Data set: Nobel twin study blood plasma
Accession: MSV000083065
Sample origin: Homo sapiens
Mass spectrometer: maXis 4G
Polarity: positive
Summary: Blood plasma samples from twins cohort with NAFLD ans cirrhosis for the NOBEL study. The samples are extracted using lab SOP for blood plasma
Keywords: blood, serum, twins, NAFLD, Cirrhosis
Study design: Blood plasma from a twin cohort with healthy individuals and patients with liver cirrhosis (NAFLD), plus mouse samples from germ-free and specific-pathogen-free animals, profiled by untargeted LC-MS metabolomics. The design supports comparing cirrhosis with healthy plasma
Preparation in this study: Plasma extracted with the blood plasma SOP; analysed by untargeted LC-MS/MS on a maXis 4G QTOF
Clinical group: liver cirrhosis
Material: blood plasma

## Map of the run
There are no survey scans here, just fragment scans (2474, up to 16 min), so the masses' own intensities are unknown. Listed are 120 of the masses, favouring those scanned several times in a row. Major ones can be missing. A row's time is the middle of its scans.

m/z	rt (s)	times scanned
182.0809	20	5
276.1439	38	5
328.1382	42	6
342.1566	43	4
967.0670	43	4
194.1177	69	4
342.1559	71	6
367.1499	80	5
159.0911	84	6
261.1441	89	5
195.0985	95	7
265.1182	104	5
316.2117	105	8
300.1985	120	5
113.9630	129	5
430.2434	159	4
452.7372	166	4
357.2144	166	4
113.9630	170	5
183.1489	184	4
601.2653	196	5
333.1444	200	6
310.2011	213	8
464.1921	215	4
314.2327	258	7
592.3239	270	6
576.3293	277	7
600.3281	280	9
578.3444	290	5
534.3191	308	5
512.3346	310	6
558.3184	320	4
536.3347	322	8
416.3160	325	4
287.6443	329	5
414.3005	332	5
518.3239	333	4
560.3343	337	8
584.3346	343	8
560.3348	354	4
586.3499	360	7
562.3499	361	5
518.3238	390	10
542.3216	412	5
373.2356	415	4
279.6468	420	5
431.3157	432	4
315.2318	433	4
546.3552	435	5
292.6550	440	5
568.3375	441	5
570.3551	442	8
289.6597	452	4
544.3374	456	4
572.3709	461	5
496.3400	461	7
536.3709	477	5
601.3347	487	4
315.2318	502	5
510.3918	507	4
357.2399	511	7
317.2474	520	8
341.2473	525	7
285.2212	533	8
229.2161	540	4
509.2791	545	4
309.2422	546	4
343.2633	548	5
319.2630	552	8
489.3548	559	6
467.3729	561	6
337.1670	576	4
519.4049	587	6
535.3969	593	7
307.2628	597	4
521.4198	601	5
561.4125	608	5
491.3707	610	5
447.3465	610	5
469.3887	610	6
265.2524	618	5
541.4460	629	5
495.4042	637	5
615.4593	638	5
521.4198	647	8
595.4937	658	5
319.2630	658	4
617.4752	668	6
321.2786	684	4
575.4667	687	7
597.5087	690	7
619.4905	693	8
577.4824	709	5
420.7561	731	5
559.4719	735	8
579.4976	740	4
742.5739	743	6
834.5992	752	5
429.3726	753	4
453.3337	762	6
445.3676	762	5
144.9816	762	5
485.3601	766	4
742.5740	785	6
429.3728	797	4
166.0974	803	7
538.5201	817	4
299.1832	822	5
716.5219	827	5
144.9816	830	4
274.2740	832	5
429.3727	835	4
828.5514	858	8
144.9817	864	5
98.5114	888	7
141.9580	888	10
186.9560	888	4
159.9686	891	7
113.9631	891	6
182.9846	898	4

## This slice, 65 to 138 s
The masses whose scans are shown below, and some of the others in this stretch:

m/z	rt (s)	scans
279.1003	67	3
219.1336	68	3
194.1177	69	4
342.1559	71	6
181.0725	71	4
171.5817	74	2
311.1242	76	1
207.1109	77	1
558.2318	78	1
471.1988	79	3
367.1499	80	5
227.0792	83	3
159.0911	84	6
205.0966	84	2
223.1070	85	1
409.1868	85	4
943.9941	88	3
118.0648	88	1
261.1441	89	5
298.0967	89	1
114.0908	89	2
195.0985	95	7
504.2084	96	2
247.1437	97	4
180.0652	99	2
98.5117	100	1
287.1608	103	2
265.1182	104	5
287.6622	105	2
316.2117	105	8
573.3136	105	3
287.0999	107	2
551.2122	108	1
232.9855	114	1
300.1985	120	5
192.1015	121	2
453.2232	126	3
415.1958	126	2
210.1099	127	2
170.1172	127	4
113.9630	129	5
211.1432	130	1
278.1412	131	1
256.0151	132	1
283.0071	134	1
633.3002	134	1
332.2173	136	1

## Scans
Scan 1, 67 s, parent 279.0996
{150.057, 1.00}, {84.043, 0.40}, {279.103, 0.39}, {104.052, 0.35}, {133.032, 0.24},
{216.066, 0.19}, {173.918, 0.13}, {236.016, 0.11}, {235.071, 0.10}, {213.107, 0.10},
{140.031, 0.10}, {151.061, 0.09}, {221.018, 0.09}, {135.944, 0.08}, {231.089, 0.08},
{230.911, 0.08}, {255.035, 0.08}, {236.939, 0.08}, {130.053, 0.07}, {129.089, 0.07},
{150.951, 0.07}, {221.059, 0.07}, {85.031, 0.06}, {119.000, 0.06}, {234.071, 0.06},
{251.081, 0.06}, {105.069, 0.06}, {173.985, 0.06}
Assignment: Tentatively gamma-Glutamylmethionine, CSCCC(NC(=O)CCC(N)C(=O)O)C(=O)O (C10H18N2O5S, [M+H]+). Estimated probability 0.51.
Candidates for C10H18N2O5S [M+H]+, with the chance of each: gamma-Glutamylmethionine, CSCCC(NC(=O)CCC(N)C(=O)O)C(=O)O, p=0.51; something else, p=0.49
Annotated peaks: 104.052 C4H10NS+; 133.032 C5H9O2S+; 150.057 C5H12NO2S+; 221.059 C7H13N2O4S+; 279.103 precursor

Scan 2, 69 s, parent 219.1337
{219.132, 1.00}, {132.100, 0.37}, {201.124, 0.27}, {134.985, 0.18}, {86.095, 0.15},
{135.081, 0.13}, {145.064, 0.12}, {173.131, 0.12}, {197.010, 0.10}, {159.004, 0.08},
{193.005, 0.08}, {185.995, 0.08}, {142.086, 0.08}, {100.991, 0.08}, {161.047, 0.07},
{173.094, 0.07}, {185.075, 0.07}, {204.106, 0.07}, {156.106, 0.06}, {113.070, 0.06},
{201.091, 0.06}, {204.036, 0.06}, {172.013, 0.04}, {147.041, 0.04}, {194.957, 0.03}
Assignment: C9H19N2O4+; most likely C9H18N2O4 as [M+H]+. No structure assigned.

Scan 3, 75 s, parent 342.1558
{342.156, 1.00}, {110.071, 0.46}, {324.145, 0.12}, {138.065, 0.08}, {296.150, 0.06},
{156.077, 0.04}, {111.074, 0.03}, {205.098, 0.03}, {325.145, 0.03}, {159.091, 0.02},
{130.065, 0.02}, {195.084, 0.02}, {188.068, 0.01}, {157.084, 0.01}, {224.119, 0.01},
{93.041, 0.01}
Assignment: His Trp from METLIN, C17H19N5O3, [M+H]+, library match (level 2). SMILES c1ccc2[nH]cc(CC(NC(=O)C(N)Cc3c[nH]cn3)C(=O)O)c2c1.
Annotated peaks: 110.071 C5H8N3+ histidine immonium; 138.065 C6H8N3O+; 156.077 C6H10N3O2+; 159.091 C10H11N2+ tryptophan immonium; 296.150 C16H18N5O+; 324.145 C17H18N5O2+; 342.156 precursor

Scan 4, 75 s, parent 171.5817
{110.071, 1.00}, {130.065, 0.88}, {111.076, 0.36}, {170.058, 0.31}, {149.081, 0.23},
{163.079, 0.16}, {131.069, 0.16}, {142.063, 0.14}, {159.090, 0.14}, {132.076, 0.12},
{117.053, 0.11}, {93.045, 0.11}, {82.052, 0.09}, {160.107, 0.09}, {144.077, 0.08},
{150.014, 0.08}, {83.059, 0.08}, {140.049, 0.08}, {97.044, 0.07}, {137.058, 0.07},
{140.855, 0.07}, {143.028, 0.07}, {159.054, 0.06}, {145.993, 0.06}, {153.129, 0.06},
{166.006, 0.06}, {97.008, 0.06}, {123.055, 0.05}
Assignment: Formula: undetermined. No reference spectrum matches.

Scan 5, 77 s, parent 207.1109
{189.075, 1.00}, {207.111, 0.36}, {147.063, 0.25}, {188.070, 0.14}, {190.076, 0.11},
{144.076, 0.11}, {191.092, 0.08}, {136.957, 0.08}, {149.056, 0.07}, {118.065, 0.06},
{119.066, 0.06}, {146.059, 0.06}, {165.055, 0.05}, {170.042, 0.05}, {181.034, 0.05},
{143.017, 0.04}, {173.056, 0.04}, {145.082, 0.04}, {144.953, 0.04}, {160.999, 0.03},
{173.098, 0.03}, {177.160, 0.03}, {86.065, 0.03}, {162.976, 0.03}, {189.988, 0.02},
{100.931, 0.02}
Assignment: By mass alone: 118.065 C8H8N+. Formula: undetermined. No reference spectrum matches.

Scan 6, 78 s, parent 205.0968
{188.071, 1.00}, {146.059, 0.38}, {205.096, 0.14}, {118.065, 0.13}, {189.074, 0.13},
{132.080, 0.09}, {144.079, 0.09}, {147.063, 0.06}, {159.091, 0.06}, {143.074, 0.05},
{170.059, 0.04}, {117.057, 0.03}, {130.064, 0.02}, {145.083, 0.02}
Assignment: Putatively Tryptophan (C11H12N2O2, [M+H]+): NC(Cc1c[nH]c2ccccc12)C(=O)O Could also be O=C(O)CNCc1c[nH]c2ccccc12.
Annotated peaks: 118.065 C8H8N+; 130.064 C9H8N+; 132.080 C9H10N+; 146.059 C9H8NO+; 159.091 C10H11N2+; 170.059 C11H8NO+; 188.071 C11H10NO2+; 205.096 precursor

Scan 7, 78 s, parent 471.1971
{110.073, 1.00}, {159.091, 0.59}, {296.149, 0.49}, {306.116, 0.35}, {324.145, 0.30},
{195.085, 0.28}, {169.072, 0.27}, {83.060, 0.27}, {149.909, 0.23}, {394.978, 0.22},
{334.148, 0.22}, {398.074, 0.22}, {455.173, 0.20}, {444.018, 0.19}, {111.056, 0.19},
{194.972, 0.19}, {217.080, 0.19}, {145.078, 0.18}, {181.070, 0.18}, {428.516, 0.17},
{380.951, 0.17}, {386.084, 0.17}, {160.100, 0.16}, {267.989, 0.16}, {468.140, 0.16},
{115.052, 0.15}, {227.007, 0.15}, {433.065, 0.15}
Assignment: By mass alone: 159.091 C10H11N2+, 83.060 C4H7N2+. Commonly read as 159.091 (tryptophan immonium), though other structures fit. Formula: undetermined. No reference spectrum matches.

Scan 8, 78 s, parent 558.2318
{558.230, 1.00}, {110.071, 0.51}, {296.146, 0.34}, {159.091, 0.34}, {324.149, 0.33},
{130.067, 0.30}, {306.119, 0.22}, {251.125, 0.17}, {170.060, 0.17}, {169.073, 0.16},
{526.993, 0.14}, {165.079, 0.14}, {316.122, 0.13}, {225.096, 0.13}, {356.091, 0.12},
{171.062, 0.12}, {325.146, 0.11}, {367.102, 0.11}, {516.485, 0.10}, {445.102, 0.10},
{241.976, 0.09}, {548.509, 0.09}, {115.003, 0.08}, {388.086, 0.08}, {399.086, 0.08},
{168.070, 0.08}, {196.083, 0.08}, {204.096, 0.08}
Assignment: By mass alone: 159.091 C10H11N2+, 115.003 C4H3O4+, 110.071 C5H8N3+. Commonly read as 159.091 (tryptophan immonium), 110.071 (histidine immonium), though other structures fit. Formula: undetermined. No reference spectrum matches.

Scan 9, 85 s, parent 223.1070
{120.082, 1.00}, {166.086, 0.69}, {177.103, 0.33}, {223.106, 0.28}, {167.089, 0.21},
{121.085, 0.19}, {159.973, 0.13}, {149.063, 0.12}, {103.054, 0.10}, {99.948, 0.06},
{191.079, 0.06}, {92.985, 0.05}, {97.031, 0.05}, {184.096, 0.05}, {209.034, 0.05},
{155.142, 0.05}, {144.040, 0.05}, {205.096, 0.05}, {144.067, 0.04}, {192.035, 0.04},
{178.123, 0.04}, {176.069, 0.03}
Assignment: Composition C11H15N2O3+; not identified further. This scan alone may not settle the call.

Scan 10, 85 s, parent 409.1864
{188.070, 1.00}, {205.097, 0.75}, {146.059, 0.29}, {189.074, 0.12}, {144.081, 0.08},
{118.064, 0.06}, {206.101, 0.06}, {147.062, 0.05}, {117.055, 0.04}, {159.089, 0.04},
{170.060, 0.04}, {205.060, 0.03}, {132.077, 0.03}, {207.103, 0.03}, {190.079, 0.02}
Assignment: Comes out with scan 6, and the two masses fit one molecule, C11H12N2O2, as [M+H]+ there and [2M+H]+ here. That would make the ion C22H25N4O4+.
Annotated peaks: 117.055 C5H9O3+; 144.081 C10H10N+; 146.059 C9H8NO+; 188.070 C11H10NO2+; 205.097 C11H13N2O2+

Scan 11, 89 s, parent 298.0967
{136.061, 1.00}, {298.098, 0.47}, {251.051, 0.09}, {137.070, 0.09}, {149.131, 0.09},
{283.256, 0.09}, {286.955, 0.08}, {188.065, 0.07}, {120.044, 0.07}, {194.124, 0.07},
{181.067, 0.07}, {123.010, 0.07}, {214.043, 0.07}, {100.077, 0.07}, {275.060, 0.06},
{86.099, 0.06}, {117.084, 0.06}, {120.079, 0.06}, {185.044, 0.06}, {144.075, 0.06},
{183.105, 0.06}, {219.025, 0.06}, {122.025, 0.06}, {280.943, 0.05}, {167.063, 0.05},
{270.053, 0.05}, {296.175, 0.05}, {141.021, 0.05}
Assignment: C11H16N5O3S+; most likely C11H15N5O3S as [M+H]+. No structure assigned. Estimated probability 0.81.
Annotated peaks: 120.044 C7H6NO+; 123.010 C3H7O3S+; 136.061 C5H6N5+; 137.070 C7H9N2O+; 167.063 C8H11N2S+; 298.098 precursor

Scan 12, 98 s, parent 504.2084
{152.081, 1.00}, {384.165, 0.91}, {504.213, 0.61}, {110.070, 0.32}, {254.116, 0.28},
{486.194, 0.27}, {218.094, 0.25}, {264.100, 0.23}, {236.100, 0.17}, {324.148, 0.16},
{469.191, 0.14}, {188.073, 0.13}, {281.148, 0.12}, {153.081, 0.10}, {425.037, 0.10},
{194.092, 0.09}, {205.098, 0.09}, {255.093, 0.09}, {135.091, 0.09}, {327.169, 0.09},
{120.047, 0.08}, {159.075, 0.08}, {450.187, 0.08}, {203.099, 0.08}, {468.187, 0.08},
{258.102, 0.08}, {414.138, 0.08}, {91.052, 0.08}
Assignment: By mass alone: 152.081 C7H10N3O+. Formula: undetermined. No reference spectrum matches.

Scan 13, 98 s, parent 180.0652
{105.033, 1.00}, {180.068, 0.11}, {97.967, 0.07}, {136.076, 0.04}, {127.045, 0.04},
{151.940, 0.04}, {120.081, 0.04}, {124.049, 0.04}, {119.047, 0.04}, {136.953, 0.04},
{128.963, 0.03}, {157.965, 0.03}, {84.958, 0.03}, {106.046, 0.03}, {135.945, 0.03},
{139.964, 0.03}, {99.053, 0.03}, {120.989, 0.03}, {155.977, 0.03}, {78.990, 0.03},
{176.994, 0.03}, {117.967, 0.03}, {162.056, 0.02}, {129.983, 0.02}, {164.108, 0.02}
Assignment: Composition C9H10NO3+; not identified further. Estimated probability 0.97.
Annotated peaks: 105.033 C7H5O+

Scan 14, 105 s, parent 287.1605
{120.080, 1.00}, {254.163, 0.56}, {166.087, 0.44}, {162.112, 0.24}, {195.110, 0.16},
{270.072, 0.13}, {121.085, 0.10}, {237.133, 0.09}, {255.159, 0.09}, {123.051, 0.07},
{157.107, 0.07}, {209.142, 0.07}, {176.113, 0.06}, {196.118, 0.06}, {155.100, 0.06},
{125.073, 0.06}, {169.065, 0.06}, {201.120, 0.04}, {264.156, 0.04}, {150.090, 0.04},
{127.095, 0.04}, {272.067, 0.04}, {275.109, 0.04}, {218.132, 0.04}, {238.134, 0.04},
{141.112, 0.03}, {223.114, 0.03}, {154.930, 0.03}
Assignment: By mass alone: 162.112 C7H16NO3+, 120.080 C8H10N+. Commonly read as 120.080 (phenylalanine immonium), though other structures fit. Formula: undetermined. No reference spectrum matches.

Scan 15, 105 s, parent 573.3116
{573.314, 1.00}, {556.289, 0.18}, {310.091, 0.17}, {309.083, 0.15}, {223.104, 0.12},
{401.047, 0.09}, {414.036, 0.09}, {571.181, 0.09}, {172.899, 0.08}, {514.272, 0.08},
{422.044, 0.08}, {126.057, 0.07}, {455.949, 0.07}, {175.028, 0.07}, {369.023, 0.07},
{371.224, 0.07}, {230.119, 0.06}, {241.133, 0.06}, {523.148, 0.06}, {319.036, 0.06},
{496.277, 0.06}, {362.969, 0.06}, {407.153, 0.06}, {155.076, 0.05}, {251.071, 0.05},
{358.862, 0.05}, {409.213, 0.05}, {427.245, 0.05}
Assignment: Ion formula probably C27H41N8O6+. This scan alone may not settle the call.

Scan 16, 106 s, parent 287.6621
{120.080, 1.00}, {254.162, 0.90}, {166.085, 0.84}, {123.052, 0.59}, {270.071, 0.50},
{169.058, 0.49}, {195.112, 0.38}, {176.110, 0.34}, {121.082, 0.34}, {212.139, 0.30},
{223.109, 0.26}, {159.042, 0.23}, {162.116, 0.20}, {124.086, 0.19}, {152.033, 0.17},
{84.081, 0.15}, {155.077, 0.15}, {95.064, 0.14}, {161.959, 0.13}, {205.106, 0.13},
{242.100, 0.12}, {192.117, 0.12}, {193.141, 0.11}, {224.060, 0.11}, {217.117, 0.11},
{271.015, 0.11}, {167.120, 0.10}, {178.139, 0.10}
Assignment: By mass alone: 84.081 C5H10N+. Formula: undetermined. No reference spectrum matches.

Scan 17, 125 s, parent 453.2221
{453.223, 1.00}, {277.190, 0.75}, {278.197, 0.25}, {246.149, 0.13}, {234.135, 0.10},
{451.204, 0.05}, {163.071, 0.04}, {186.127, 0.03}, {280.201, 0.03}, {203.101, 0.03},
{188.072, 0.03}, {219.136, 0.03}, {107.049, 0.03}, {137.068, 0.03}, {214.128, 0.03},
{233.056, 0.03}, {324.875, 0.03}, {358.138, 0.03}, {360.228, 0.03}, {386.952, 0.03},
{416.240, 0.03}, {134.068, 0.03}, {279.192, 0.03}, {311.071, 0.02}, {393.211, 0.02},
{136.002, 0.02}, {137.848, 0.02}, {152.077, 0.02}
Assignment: C22H33N2O8+; most likely C22H32N2O8 as [M+H]+. No structure assigned. Estimated probability 0.72.
Candidates for C22H32N2O8 [M+H]+, with the chance of each: CNCCCC(C#N)(c1ccc(OC2OC(C(=O)O)C(O)C(O)C2O)c(OC)c1)C(C)C (in silico), p=0.14; CNCCCC(C#N)(c1ccc(OC)c(OC2OC(C(=O)O)C(O)C(O)C2O)c1)C(C)C (in silico), p=0.03; something else, p=0.83
Annotated peaks: 163.071 C5H11N2O4+; 186.127 C13H16N+; 203.101 C8H15N2O4+; 234.135 C13H18N2O2+•; 246.149 C15H20NO2+; 277.190 C16H25N2O2+; 453.223 precursor

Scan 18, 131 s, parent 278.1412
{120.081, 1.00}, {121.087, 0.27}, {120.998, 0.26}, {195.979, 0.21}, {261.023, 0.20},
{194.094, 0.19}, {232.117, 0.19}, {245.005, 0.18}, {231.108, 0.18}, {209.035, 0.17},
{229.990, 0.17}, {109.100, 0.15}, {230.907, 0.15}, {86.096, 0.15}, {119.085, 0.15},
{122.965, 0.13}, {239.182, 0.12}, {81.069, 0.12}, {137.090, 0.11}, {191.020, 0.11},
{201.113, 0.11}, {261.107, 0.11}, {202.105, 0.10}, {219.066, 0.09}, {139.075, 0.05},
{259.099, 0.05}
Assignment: By mass alone: 119.085 C9H11+, 109.100 C8H13+, 86.096 C5H12N+, 81.069 C6H9+. Formula: undetermined. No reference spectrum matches.

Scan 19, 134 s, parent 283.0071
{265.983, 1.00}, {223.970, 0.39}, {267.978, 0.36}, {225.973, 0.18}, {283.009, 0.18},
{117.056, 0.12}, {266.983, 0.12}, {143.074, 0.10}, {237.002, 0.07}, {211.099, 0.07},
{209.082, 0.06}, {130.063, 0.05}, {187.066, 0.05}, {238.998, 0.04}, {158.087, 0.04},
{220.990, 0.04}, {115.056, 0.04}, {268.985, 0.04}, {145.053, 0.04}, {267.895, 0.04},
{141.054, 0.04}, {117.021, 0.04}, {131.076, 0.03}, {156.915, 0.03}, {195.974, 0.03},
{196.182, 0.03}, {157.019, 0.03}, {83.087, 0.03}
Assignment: Composition C11H12BrN2O2+; not identified further. This scan alone may not settle the call.

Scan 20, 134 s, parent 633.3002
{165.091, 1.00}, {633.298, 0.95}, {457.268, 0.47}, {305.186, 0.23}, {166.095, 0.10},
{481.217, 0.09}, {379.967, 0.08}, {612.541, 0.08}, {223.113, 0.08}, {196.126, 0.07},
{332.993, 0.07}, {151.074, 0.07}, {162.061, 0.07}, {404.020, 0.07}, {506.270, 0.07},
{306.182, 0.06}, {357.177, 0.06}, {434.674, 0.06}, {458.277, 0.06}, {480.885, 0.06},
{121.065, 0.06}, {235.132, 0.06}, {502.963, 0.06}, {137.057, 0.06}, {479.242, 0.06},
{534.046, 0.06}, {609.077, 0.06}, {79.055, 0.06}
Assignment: Precursor loses C6H8O6 to 457.268. By mass alone: 165.091 C10H13O2+, 121.065 C8H9O+, 79.055 C6H7+. Formula: undetermined. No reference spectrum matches.

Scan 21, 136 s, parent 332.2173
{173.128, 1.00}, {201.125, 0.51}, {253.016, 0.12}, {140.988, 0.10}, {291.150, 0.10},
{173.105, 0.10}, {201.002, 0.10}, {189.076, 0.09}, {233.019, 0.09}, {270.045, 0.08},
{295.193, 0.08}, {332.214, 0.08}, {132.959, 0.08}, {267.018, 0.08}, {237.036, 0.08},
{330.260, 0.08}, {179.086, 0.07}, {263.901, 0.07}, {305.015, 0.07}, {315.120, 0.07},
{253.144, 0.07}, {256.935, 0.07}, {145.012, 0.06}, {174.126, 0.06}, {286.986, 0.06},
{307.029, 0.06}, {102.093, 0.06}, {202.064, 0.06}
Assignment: Ion formula probably C15H30N3O5+. Estimated probability 0.53.
Candidates for C15H29N3O5 [M+H]+, with the chance of each: Ser-Ile-Ile, CCC(C)C(NC(=O)C(NC(=O)C(N)CO)C(C)CC)C(=O)O, p=0.14; Thr-Val-Leu, CC(C)CC(NC(=O)C(NC(=O)C(N)C(C)O)C(C)C)C(=O)O, p=0.07; Ser-Leu-Leu, CC(C)CC(NC(=O)C(CC(C)C)NC(=O)C(N)CO)C(=O)O, p=0.06; Ser-Ile-Leu, CCC(C)C(NC(=O)C(N)CO)C(=O)NC(CC(C)C)C(=O)O, p=0.05; Ser-Leu-Ile, CCC(C)C(NC(=O)C(CC(C)C)NC(=O)C(N)CO)C(=O)O, p=0.05; something else, p=0.63
Annotated peaks: 145.012 C5H5O5+; 173.128 C8H17N2O2+; 174.126 C12H16N+; 179.086 C14H11+; 189.076 C8H13O5+; 201.125 C12H15N3+•; 332.214 precursor

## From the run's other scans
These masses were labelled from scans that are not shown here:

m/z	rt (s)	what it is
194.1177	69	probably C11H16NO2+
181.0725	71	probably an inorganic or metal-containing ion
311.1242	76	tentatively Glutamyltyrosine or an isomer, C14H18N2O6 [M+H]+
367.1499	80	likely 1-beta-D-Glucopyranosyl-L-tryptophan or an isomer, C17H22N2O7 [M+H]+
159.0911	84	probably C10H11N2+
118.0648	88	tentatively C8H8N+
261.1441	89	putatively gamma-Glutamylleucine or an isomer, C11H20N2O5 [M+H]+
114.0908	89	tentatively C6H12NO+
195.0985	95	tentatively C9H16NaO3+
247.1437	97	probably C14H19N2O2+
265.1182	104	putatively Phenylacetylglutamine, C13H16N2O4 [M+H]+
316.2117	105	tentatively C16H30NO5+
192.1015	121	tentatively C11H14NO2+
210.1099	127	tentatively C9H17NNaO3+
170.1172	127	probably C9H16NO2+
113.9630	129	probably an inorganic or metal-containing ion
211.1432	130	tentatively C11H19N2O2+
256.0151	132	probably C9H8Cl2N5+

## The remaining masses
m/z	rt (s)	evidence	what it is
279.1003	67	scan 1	tentatively gamma-Glutamylmethionine, C10H18N2O5S [M+H]+
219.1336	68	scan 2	probably C9H18N2O4 [M+H]+
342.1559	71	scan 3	putatively His Trp from METLIN, C17H19N5O3 [M+H]+
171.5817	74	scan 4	unknown
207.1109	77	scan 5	unknown
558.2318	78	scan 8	unknown
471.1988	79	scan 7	unknown
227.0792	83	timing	probably [M+Na]+ of the molecule that gives 205.0966 (putatively Tryptophan or an isomer)
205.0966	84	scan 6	putatively Tryptophan or an isomer, C11H12N2O2 [M+H]+
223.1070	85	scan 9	probably C11H15N2O3+
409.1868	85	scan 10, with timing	probably [2M+H]+ of the molecule that gives 205.0966 (putatively Tryptophan or an isomer)
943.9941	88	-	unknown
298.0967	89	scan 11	probably C11H15N5O3S [M+H]+
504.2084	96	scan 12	unknown
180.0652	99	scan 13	C9H10NO3+
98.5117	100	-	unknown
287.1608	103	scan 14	unknown
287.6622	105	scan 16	unknown
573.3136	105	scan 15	tentatively C27H41N8O6+
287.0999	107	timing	probably [M+Na]+ of the molecule that gives 265.1182 (putatively Phenylacetylglutamine)
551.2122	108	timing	probably [2M+Na]+ of the molecule that gives 265.1182 (putatively Phenylacetylglutamine)
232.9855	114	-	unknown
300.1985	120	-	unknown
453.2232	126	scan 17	probably C22H32N2O8 [M+H]+
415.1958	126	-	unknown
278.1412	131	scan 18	unknown
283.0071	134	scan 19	probably C11H12BrN2O2+
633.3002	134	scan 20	unknown
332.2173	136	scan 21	tentatively C15H30N3O5+

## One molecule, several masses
- At 84 s, 3 masses probably come from one molecule, putatively Tryptophan or an isomer (C11H12N2O2): 205.0966 [M+H]+, 227.0792 [M+Na]+ and 409.1868 [2M+H]+.
- At 104 s, 3 masses probably come from one molecule, putatively Phenylacetylglutamine (C13H16N2O4): 265.1182 [M+H]+, 287.0999 [M+Na]+ and 551.2122 [2M+Na]+.